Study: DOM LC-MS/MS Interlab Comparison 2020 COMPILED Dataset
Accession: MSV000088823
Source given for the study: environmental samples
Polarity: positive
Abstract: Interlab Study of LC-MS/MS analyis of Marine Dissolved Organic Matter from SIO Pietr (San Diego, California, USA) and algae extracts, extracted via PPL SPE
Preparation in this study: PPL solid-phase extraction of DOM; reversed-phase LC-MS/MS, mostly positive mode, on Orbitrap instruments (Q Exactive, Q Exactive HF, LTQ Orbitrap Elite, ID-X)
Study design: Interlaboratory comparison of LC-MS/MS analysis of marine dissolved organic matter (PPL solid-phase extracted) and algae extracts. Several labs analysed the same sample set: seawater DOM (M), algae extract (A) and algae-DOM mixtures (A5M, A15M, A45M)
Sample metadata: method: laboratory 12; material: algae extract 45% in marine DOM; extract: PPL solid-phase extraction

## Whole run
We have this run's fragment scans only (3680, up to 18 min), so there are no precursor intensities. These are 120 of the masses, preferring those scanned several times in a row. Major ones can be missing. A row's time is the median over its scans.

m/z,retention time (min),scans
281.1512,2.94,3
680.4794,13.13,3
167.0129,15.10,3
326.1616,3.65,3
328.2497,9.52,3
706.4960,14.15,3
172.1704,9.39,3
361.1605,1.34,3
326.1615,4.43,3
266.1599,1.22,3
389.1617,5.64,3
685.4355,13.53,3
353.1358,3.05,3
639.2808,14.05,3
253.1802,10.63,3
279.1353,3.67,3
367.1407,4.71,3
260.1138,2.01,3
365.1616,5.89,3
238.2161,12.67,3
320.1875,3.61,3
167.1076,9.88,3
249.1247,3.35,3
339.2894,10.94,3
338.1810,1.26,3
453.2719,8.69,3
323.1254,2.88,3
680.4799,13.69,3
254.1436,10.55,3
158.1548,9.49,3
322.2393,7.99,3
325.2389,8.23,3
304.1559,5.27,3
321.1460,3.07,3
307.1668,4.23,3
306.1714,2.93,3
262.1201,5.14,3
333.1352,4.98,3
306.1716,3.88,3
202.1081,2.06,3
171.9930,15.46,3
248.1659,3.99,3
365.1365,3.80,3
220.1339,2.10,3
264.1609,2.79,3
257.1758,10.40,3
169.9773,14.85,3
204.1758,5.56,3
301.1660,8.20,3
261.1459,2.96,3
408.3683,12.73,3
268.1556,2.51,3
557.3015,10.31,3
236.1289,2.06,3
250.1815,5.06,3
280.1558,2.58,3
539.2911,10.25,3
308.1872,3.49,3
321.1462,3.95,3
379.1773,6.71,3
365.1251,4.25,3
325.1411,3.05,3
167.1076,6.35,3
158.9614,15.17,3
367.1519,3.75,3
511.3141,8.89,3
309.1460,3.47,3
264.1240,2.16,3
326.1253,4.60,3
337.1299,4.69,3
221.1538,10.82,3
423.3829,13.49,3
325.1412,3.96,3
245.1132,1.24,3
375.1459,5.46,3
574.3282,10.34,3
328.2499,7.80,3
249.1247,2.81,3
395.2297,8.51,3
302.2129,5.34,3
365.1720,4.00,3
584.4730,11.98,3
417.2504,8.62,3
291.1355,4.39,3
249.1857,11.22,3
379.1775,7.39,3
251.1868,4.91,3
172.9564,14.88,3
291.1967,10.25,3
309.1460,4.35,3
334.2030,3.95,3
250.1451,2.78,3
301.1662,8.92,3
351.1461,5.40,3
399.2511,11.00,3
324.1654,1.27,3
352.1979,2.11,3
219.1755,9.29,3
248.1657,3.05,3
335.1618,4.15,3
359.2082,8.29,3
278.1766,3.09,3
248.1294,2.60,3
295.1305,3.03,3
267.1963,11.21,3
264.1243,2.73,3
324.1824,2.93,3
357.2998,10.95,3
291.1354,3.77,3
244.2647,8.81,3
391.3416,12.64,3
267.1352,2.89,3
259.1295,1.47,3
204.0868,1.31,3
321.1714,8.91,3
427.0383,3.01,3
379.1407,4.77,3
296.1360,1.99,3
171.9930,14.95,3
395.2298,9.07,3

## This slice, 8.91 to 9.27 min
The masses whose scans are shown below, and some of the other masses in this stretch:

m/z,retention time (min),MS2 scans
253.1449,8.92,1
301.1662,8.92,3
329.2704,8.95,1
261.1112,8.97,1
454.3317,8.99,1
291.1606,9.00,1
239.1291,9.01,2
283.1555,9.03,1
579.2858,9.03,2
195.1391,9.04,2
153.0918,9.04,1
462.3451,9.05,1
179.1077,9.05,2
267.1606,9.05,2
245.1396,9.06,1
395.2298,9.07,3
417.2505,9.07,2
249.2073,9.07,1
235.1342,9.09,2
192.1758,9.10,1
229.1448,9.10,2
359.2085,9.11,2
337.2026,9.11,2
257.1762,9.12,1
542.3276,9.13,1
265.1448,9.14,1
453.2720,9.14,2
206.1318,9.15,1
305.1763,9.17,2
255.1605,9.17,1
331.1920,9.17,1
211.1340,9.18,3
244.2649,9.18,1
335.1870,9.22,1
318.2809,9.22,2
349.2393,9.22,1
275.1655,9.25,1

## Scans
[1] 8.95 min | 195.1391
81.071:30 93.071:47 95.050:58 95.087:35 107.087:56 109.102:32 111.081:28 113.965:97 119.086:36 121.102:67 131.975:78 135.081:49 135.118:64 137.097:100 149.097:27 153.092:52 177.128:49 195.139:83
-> C12H19O2+; most likely C12H18O2 as [M+H]+. No structure assigned. (p = 0.90).
Peak assignments: 195.139 C12H19O2+ precursor; 177.128 C12H17O+ (H2O lost); 153.092 C9H13O2+ (C3H6 lost); 149.097 C10H13O+ (C2H6O lost); 137.097 C9H13O+ (C3H6O lost); 135.118 C10H15+ (C2H4O2 lost); 119.086 C9H11+ (C3H8O2 lost); 111.081 C7H11O+ (C5H8O lost); 109.102 C8H13+ (C4H6O2 lost); 107.087 C8H11+ (C4H8O2 lost); 95.087 C7H11+; 95.050 C6H7O+; 93.071 C7H9+; 81.071 C6H9+

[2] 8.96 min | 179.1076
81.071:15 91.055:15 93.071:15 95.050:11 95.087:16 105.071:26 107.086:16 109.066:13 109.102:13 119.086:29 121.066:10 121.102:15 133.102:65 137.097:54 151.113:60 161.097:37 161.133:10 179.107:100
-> The ion is C11H15O2+. (p = 1.00).
Peak assignments: 179.107 C11H15O2+ precursor; 161.097 C11H13O+ (H2O lost); 151.113 C10H15O+ (CO lost); 137.097 C9H13O+ (C2H2O lost); 121.066 C8H9O+ (C3H6O lost); 119.086 C9H11+ (C2H4O2 lost); 109.102 C8H13+ (C3H2O2 lost); 109.066 C7H9O+ (C4H6O lost); 107.086 C8H11+ (C3H4O2 lost); 105.071 C8H9+ (C3H6O2 lost); 95.087 C7H11+ (C4H4O2 lost); 95.050 C6H7O+ (C5H8O lost); 93.071 C7H9+ (C4H6O2 lost); 91.055 C7H7+ (C4H8O2 lost); 81.071 C6H9+ (C5H6O2 lost)

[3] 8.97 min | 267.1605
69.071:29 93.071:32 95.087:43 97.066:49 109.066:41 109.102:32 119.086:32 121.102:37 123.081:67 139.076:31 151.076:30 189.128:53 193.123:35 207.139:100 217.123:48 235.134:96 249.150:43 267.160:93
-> The ion is C15H23O4+. (p = 1.00).
Peak assignments: 267.160 C15H23O4+ precursor; 249.150 C15H21O3+ (H2O lost); 235.134 C14H19O3+ (CH4O lost); 217.123 C14H17O2+; 207.139 C13H19O2+ (C2H4O2 lost); 193.123 C12H17O2+ (C3H6O2 lost); 189.128 C13H17O+ (C2H6O3 lost); 151.076 C9H11O2+; 139.076 C8H11O2+; 119.086 C9H11+; 109.102 C8H13+; 109.066 C7H9O+; 97.066 C6H9O+; 95.087 C7H11+; 93.071 C7H9+; 69.071 C5H9+

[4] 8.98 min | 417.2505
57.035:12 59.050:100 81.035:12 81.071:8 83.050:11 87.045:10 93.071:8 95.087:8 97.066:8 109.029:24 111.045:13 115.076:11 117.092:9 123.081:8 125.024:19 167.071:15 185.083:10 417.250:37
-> Ion formula probably C21H37O8+. (p = 0.61).
Peak assignments: 417.250 C21H37O8+ precursor; 185.083 C9H13O4+; 167.071 C9H11O3+; 125.024 C6H5O3+; 117.092 C6H13O2+; 115.076 C6H11O2+; 111.045 C6H7O2+; 109.029 C6H5O2+; 97.066 C6H9O+; 95.087 C7H11+; 93.071 C7H9+; 87.045 C4H7O2+; 83.050 C5H7O+; 81.071 C6H9+; 81.035 C5H5O+; 59.050 C3H7O+; 57.035 C3H5O+

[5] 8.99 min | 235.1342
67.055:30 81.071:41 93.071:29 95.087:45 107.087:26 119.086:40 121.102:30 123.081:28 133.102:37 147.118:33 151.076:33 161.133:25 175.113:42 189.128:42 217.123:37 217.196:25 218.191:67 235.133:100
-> The ion is C14H19O3+. (p = 1.00).
Peak assignments: 235.133 C14H19O3+ precursor; 217.123 C14H17O2+ (H2O lost); 189.128 C13H17O+ (CH2O2 lost); 175.113 C12H15O+ (C2H4O2 lost); 161.133 C12H17+ (C2H2O3 lost); 151.076 C9H11O2+ (C5H8O lost); 147.118 C11H15+ (C3H4O3 lost); 119.086 C9H11+; 107.087 C8H11+; 95.087 C7H11+; 93.071 C7H9+; 81.071 C6H9+; 67.055 C5H7+

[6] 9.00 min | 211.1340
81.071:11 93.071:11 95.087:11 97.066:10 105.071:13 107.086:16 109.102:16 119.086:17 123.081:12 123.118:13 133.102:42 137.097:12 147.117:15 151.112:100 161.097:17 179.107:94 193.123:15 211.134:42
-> The ion is C12H19O3+. (p = 1.00).
Peak assignments: 211.134 C12H19O3+ precursor; 193.123 C12H17O2+ (H2O lost); 179.107 C11H15O2+ (CH4O lost); 161.097 C11H13O+; 151.112 C10H15O+ (C2H4O2 lost); 147.117 C11H15+ (CH2O2 + H2O lost); 137.097 C9H13O+ (C3H6O2 lost); 123.118 C9H15+ (C3H4O3 lost); 119.086 C9H11+ (C3H8O3 lost); 109.102 C8H13+; 107.086 C8H11+; 105.071 C8H9+; 97.066 C6H9O+; 95.087 C7H11+; 93.071 C7H9+; 81.071 C6H9+

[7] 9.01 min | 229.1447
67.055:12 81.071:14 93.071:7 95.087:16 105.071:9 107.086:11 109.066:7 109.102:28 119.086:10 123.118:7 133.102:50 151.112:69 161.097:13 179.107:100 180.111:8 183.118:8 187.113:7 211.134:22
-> C12H21O4+; most likely C12H20O4 as [M+H]+. No structure assigned. (p = 0.96).
Peak assignments: 211.134 C12H19O3+ (H2O lost); 179.107 C11H15O2+; 161.097 C11H13O+; 151.112 C10H15O+ (C2H6O3 lost); 123.118 C9H15+; 119.086 C9H11+; 109.102 C8H13+; 109.066 C7H9O+; 107.086 C8H11+; 105.071 C8H9+; 95.087 C7H11+; 93.071 C7H9+; 81.071 C6H9+; 67.055 C5H7+

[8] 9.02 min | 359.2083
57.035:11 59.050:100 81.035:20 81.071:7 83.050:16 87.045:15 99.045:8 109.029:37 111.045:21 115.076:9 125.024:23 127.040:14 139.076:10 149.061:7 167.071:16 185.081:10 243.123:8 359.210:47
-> C18H31O7+; most likely C18H30O7 as [M+H]+. No structure assigned. (p = 0.79).
Peak assignments: 359.210 C18H31O7+ precursor; 243.123 C12H19O5+; 185.081 C9H13O4+; 167.071 C9H11O3+; 149.061 C9H9O2+; 139.076 C8H11O2+; 127.040 C6H7O3+; 125.024 C6H5O3+; 115.076 C6H11O2+; 111.045 C6H7O2+; 109.029 C6H5O2+; 99.045 C5H7O2+; 87.045 C4H7O2+; 83.050 C5H7O+; 81.071 C6H9+; 81.035 C5H5O+; 59.050 C3H7O+; 57.035 C3H5O+

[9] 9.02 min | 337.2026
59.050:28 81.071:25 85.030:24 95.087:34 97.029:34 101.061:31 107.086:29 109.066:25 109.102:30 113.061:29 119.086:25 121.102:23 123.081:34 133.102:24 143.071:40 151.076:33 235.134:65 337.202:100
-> The ion is C19H29O5+. (p = 1.00).
Peak assignments: 337.202 C19H29O5+ precursor; 235.134 C14H19O3+; 151.076 C9H11O2+; 143.071 C7H11O3+; 119.086 C9H11+; 113.061 C6H9O2+; 109.102 C8H13+; 109.066 C7H9O+; 107.086 C8H11+; 101.061 C5H9O2+; 97.029 C5H5O2+; 95.087 C7H11+; 85.030 C4H5O2+; 81.071 C6H9+; 59.050 C3H7O+

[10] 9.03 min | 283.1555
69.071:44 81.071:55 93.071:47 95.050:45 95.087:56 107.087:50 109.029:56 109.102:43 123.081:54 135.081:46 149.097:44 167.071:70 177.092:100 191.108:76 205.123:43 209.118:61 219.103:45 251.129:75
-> C15H23O5+; most likely C15H22O5 as [M+H]+. No structure assigned. (p = 0.88).
Peak assignments: 251.129 C14H19O4+ (CH4O lost); 219.103 C13H15O3+; 209.118 C12H17O3+ (C3H6O2 lost); 205.123 C13H17O2+ (C2H6O3 lost); 191.108 C12H15O2+ (C3H8O3 lost); 177.092 C11H13O2+; 167.071 C9H11O3+; 149.097 C10H13O+; 109.102 C8H13+; 109.029 C6H5O2+; 107.087 C8H11+; 95.087 C7H11+; 95.050 C6H7O+; 93.071 C7H9+; 81.071 C6H9+; 69.071 C5H9+

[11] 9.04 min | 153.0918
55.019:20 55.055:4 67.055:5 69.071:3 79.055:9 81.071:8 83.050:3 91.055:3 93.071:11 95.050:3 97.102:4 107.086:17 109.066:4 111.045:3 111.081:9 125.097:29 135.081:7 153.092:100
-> The ion is C9H13O2+. (p = 1.00).
Peak assignments: 153.092 C9H13O2+ precursor; 125.097 C8H13O+ (CO lost); 111.081 C7H11O+ (C2H2O lost); 111.045 C6H7O2+ (C3H6 lost); 109.066 C7H9O+ (C2H4O lost); 107.086 C8H11+ (CH2O2 lost); 97.102 C7H13+ (C2O2 lost); 95.050 C6H7O+ (C3H6O lost); 93.071 C7H9+ (C2H4O2 lost); 91.055 C7H7+ (C2H6O2 lost); 83.050 C5H7O+ (C4H6O lost); 81.071 C6H9+ (C3H4O2 lost); 79.055 C6H7+ (C3H6O2 lost); 69.071 C5H9+ (C4H4O2 lost); 67.055 C5H7+ (C4H6O2 lost); 55.055 C4H7+ (C5H6O2 lost); 55.019 C3H3O+ (C6H10O lost)

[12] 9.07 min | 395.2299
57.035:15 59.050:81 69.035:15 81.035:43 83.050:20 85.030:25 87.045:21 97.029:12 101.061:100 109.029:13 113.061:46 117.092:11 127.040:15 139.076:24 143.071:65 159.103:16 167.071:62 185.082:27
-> Ion formula probably C18H35O9+. (p = 0.59).
Peak assignments: 185.082 C9H13O4+; 167.071 C9H11O3+; 159.103 C8H15O3+; 143.071 C7H11O3+; 139.076 C8H11O2+; 127.040 C6H7O3+; 117.092 C6H13O2+; 113.061 C6H9O2+; 109.029 C6H5O2+; 101.061 C5H9O2+; 97.029 C5H5O2+; 87.045 C4H7O2+; 85.030 C4H5O2+; 83.050 C5H7O+; 81.035 C5H5O+; 69.035 C4H5O+; 59.050 C3H7O+; 57.035 C3H5O+

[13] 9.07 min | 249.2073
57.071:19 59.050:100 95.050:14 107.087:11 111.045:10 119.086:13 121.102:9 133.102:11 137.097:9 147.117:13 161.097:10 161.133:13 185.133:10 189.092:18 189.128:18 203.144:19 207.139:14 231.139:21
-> C13H29O4+; most likely C13H28O4 as [M+H]+. No structure assigned. (p = 0.94).
Peak assignments: 161.133 C12H17+; 147.117 C11H15+; 119.086 C9H11+; 107.087 C8H11+; 95.050 C6H7O+; 59.050 C3H7O+; 57.071 C4H9+

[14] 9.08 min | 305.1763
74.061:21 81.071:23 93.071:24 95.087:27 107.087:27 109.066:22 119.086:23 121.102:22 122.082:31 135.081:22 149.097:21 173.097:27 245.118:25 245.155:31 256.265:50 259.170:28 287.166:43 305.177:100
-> The ion is C18H25O4+. (p = 0.99).
Peak assignments: 305.177 C18H25O4+ precursor; 287.166 C18H23O3+ (H2O lost); 259.170 C17H23O2+ (CH2O2 lost); 245.155 C16H21O2+ (C2H4O2 lost); 245.118 C15H17O3+ (C3H8O lost); 173.097 C12H13O+; 149.097 C10H13O+; 119.086 C9H11+; 109.066 C7H9O+; 107.087 C8H11+; 95.087 C7H11+; 93.071 C7H9+; 81.071 C6H9+

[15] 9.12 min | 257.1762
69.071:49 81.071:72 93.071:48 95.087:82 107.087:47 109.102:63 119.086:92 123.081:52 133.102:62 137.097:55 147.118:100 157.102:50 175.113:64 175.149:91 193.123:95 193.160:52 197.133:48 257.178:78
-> The ion is C14H25O4+. (p = 1.00).
Peak assignments: 257.178 C14H25O4+ precursor; 193.160 C13H21O+ (CH2O2 + H2O lost); 193.123 C12H17O2+; 175.149 C13H19+; 175.113 C12H15O+; 157.102 C12H13+; 147.118 C11H15+; 137.097 C9H13O+; 119.086 C9H11+; 109.102 C8H13+; 107.087 C8H11+; 95.087 C7H11+; 93.071 C7H9+; 81.071 C6H9+; 69.071 C5H9+

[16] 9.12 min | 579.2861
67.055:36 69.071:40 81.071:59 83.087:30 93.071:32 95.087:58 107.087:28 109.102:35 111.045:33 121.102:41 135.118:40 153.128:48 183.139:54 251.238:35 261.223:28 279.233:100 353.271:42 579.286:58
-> Tentatively the lipid SQMG 16:0 (C25H48O11S, [M+Na]+). Another ion of the same compound would help confirm this. (p = 0.61).
Peak assignments: 579.286 C25H48NaO11S+ precursor; 353.271 C21H37O4+; 279.233 C18H31O2+; 261.223 C18H29O+; 251.238 C17H31O+; 183.139 C11H19O2+; 153.128 C10H17O+; 135.118 C10H15+; 111.045 C6H7O2+; 109.102 C8H13+; 107.087 C8H11+; 95.087 C7H11+; 93.071 C7H9+; 83.087 C6H11+; 81.071 C6H9+; 69.071 C5H9+; 67.055 C5H7+

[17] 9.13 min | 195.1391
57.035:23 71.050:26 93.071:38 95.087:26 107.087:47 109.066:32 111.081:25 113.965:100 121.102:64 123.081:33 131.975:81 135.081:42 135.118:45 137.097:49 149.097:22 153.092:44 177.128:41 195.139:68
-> C12H19O2+; most likely C12H18O2 as [M+H]+. No structure assigned. (p = 0.90).
Peak assignments: 195.139 C12H19O2+ precursor; 177.128 C12H17O+ (H2O lost); 153.092 C9H13O2+ (C3H6 lost); 149.097 C10H13O+ (C2H6O lost); 137.097 C9H13O+ (C3H6O lost); 135.118 C10H15+ (C2H4O2 lost); 111.081 C7H11O+ (C5H8O lost); 109.066 C7H9O+ (C5H10O lost); 107.087 C8H11+ (C4H8O2 lost); 95.087 C7H11+; 93.071 C7H9+; 71.050 C4H7O+; 57.035 C3H5O+

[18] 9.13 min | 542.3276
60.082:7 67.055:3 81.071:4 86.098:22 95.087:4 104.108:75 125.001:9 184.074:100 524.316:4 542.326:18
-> Lipid: LPC 20:5 (C28H48NO7P, [M+H]+). Double-bond position and branching are not determined.
Peak assignments: 542.326 C28H49NO7P+ precursor; 524.316 C28H47NO6P+ (H2O lost); 184.074 C5H15NO4P+; 125.001 C2H6O4P+; 104.108 C5H14NO+; 86.098 C5H12N+; 60.082 C3H10N+

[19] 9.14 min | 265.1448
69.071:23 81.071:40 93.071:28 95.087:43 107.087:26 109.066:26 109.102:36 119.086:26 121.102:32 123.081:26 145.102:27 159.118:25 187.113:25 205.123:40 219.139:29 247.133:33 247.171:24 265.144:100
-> The ion is C15H21O4+. (p = 1.00).
Peak assignments: 265.144 C15H21O4+ precursor; 247.133 C15H19O3+ (H2O lost); 219.139 C14H19O2+ (CH2O2 lost); 205.123 C13H17O2+ (C2H4O2 lost); 187.113 C13H15O+ (C2H6O3 lost); 159.118 C12H15+; 145.102 C11H13+; 119.086 C9H11+; 109.102 C8H13+; 109.066 C7H9O+; 107.087 C8H11+; 95.087 C7H11+; 93.071 C7H9+; 81.071 C6H9+; 69.071 C5H9+

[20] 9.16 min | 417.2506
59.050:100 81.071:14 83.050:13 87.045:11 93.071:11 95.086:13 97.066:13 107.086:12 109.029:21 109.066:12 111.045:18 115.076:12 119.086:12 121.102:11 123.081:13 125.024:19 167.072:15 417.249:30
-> Ion formula probably C21H37O8+. (p = 0.61).
Peak assignments: 417.249 C21H37O8+ precursor; 167.072 C9H11O3+; 125.024 C6H5O3+; 119.086 C9H11+; 115.076 C6H11O2+; 111.045 C6H7O2+; 109.066 C7H9O+; 109.029 C6H5O2+; 107.086 C8H11+; 97.066 C6H9O+; 95.086 C7H11+; 93.071 C7H9+; 87.045 C4H7O2+; 83.050 C5H7O+; 81.071 C6H9+; 59.050 C3H7O+

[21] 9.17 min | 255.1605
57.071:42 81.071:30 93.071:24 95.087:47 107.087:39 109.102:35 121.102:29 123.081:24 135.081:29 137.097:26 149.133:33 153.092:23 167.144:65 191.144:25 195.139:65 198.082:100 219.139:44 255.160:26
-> C14H23O4+; most likely C14H22O4 as [M+H]+. No structure assigned. (p = 0.95).
Peak assignments: 255.160 C14H23O4+ precursor; 219.139 C14H19O2+ (2 H2O lost); 195.139 C12H19O2+ (C2H4O2 lost); 191.144 C13H19O+ (CH2O2 + H2O lost); 167.144 C11H19O+ (C3H4O3 lost); 153.092 C9H13O2+; 149.133 C11H17+; 137.097 C9H13O+; 109.102 C8H13+; 107.087 C8H11+; 95.087 C7H11+; 93.071 C7H9+; 81.071 C6H9+; 57.071 C4H9+

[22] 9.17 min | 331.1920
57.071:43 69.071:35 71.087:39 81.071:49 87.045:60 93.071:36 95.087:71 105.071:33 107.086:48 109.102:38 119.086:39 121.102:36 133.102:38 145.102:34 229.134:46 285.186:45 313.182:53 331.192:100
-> The ion is C20H27O4+. (p = 0.99).
Peak assignments: 331.192 C20H27O4+ precursor; 313.182 C20H25O3+ (H2O lost); 285.186 C19H25O2+ (CH2O2 lost); 145.102 C11H13+; 119.086 C9H11+; 109.102 C8H13+; 107.086 C8H11+; 105.071 C8H9+; 95.087 C7H11+; 93.071 C7H9+; 87.045 C4H7O2+; 81.071 C6H9+; 71.087 C5H11+; 69.071 C5H9+; 57.071 C4H9+

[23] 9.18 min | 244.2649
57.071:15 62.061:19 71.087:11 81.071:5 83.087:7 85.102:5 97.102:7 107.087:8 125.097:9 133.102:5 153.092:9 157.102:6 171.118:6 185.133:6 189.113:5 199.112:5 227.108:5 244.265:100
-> The ion is C15H34NO+.

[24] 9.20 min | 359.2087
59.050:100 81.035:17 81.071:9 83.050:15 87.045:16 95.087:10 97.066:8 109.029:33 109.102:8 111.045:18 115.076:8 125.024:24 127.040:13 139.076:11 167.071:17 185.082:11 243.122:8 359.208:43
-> C18H31O7+; most likely C18H30O7 as [M+H]+. No structure assigned. (p = 0.79).
Peak assignments: 359.208 C18H31O7+ precursor; 185.082 C9H13O4+; 167.071 C9H11O3+; 139.076 C8H11O2+; 127.040 C6H7O3+; 125.024 C6H5O3+; 115.076 C6H11O2+; 111.045 C6H7O2+; 109.102 C8H13+; 109.029 C6H5O2+; 97.066 C6H9O+; 95.087 C7H11+; 87.045 C4H7O2+; 83.050 C5H7O+; 81.071 C6H9+; 81.035 C5H5O+; 59.050 C3H7O+

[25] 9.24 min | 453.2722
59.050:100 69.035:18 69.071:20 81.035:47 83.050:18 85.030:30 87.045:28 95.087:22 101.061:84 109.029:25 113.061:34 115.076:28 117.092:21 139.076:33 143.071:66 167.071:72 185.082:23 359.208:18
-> C21H41O10+; most likely C21H40O10 as [M+H]+. No structure assigned. A better scan would help confirm this. (p = 0.71).
Peak assignments: 359.208 C18H31O7+; 185.082 C9H13O4+; 167.071 C9H11O3+; 143.071 C7H11O3+; 139.076 C8H11O2+; 117.092 C6H13O2+; 115.076 C6H11O2+; 113.061 C6H9O2+; 109.029 C6H5O2+; 101.061 C5H9O2+; 95.087 C7H11+; 87.045 C4H7O2+; 85.030 C4H5O2+; 83.050 C5H7O+; 81.035 C5H5O+; 69.071 C5H9+; 69.035 C4H5O+; 59.050 C3H7O+

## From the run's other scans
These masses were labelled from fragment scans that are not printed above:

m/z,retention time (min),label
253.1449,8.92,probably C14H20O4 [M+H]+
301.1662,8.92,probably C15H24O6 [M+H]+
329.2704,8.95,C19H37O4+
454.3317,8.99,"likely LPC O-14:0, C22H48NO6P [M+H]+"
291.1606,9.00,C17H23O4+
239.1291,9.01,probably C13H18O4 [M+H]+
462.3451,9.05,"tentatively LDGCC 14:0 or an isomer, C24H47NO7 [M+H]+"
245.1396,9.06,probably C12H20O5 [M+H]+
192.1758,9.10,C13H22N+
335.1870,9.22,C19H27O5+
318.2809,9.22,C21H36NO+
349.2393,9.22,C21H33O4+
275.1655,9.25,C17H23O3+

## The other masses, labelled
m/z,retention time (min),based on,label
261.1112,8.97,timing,probably [M+Na]+ of the molecule that gives 239.1291 (C13H18O4)
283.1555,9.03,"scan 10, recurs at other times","probably C15H22O5 [M+H]+ (perhaps background, or a peak's tail)"
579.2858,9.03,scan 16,"tentatively SQMG 16:0, C25H48O11S [M+Na]+"
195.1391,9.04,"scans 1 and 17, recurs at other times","probably C12H18O2 [M+H]+ (perhaps background, or a peak's tail)"
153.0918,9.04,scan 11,C9H13O2+
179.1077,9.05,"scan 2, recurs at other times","C11H15O2+ (perhaps background, or a peak's tail)"
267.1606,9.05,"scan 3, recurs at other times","C15H23O4+ (perhaps background, or a peak's tail)"
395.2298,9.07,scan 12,tentatively C18H35O9+
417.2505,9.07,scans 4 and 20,tentatively C21H37O8+
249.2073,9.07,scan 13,probably C13H28O4 [M+H]+
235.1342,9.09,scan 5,C14H19O3+
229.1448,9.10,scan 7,probably C12H20O4 [M+H]+
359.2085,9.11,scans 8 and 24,probably C18H30O7 [M+H]+
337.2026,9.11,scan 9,C19H29O5+
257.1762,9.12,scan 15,C14H25O4+
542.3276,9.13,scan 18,"LPC 20:5, C28H48NO7P [M+H]+"
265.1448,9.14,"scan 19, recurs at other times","C15H21O4+ (perhaps background, or a peak's tail)"
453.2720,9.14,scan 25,probably C21H40O10 [M+H]+
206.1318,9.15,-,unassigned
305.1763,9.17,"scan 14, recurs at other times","C18H25O4+ (perhaps background, or a peak's tail)"
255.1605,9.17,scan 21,probably C14H22O4 [M+H]+
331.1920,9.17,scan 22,C20H27O4+
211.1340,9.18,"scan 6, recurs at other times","C12H19O3+ (perhaps background, or a peak's tail)"
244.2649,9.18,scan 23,probably C15H34NO+

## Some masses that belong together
- At 9.01 min, 2 masses probably come from one molecule, C13H18O4: 239.1291 [M+H]+ and 261.1112 [M+Na]+.